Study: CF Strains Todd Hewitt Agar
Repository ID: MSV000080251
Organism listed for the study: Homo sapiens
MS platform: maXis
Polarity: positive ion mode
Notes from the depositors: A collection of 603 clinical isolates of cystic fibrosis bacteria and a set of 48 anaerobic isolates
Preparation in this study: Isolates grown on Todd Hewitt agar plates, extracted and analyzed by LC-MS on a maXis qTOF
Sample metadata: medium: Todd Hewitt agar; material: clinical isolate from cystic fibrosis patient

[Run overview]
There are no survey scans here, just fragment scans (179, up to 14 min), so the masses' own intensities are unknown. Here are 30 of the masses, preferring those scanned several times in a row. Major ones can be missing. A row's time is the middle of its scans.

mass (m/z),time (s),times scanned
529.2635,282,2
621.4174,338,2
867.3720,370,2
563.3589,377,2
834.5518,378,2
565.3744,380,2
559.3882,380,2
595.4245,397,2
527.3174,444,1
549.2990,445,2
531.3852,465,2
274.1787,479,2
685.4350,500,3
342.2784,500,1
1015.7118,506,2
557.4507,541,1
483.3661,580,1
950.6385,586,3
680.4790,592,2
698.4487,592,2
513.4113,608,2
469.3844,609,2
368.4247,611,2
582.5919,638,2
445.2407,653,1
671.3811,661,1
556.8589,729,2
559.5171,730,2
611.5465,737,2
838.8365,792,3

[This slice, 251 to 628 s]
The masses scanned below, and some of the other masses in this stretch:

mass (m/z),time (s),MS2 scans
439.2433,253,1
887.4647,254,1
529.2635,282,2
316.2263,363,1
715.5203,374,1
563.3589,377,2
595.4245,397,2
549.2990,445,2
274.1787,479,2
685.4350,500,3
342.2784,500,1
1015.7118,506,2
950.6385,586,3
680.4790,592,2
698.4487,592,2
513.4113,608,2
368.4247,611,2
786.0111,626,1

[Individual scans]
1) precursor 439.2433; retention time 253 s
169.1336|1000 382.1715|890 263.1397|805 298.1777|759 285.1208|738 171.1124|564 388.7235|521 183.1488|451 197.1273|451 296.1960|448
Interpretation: Tentative formulas, best first: C22H35N2O7+ 0.22. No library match.

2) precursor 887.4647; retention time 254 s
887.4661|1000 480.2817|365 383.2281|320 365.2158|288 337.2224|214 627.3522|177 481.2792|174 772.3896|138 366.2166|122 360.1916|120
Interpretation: Ion formula probably C46H63N8O10+. Another ion of the same compound would help confirm this. (p = 0.55).
Peak assignments:
m/z 772.3896 C42H54N5O9+
m/z 887.4661 C46H63N8O10+ precursor

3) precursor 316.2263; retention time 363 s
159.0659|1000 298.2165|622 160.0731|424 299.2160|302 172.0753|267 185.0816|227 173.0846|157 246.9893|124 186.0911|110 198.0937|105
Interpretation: Ion C20H30NO2+, likely [M+H]+ of C20H29NO2; structure open. Much of the strong signal is not assigned to this ion.

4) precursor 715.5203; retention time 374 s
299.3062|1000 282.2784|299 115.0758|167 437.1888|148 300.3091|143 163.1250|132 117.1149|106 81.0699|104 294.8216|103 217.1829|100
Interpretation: Low-mass fragments fit 115.0758 C6H11O2+, 81.0699 C6H9+. Formula: undetermined. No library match.

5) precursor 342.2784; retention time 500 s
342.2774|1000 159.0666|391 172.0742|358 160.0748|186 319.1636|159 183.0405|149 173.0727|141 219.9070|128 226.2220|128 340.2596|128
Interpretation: Ion formula probably C23H36NO+.

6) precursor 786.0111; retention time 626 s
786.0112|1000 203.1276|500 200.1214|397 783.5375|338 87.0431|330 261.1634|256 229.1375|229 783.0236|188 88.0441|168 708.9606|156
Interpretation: Low-mass fragments fit 87.0431 C4H7O2+. Formula: undetermined. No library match.

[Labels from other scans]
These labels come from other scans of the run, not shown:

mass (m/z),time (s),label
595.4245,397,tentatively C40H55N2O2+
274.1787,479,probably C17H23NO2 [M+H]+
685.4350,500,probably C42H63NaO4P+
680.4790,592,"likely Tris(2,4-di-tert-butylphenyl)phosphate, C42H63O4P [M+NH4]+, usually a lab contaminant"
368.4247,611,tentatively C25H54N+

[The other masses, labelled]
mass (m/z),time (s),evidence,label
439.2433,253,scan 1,unassigned
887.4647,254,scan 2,tentatively C46H63N8O10+
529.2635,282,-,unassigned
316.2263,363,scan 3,probably C20H29NO2 [M+H]+ (the spectrum may be mixed)
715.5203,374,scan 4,unassigned
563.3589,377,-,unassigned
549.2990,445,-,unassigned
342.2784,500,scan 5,tentatively C23H36NO+
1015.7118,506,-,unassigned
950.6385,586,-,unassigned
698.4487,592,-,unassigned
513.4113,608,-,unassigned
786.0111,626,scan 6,unassigned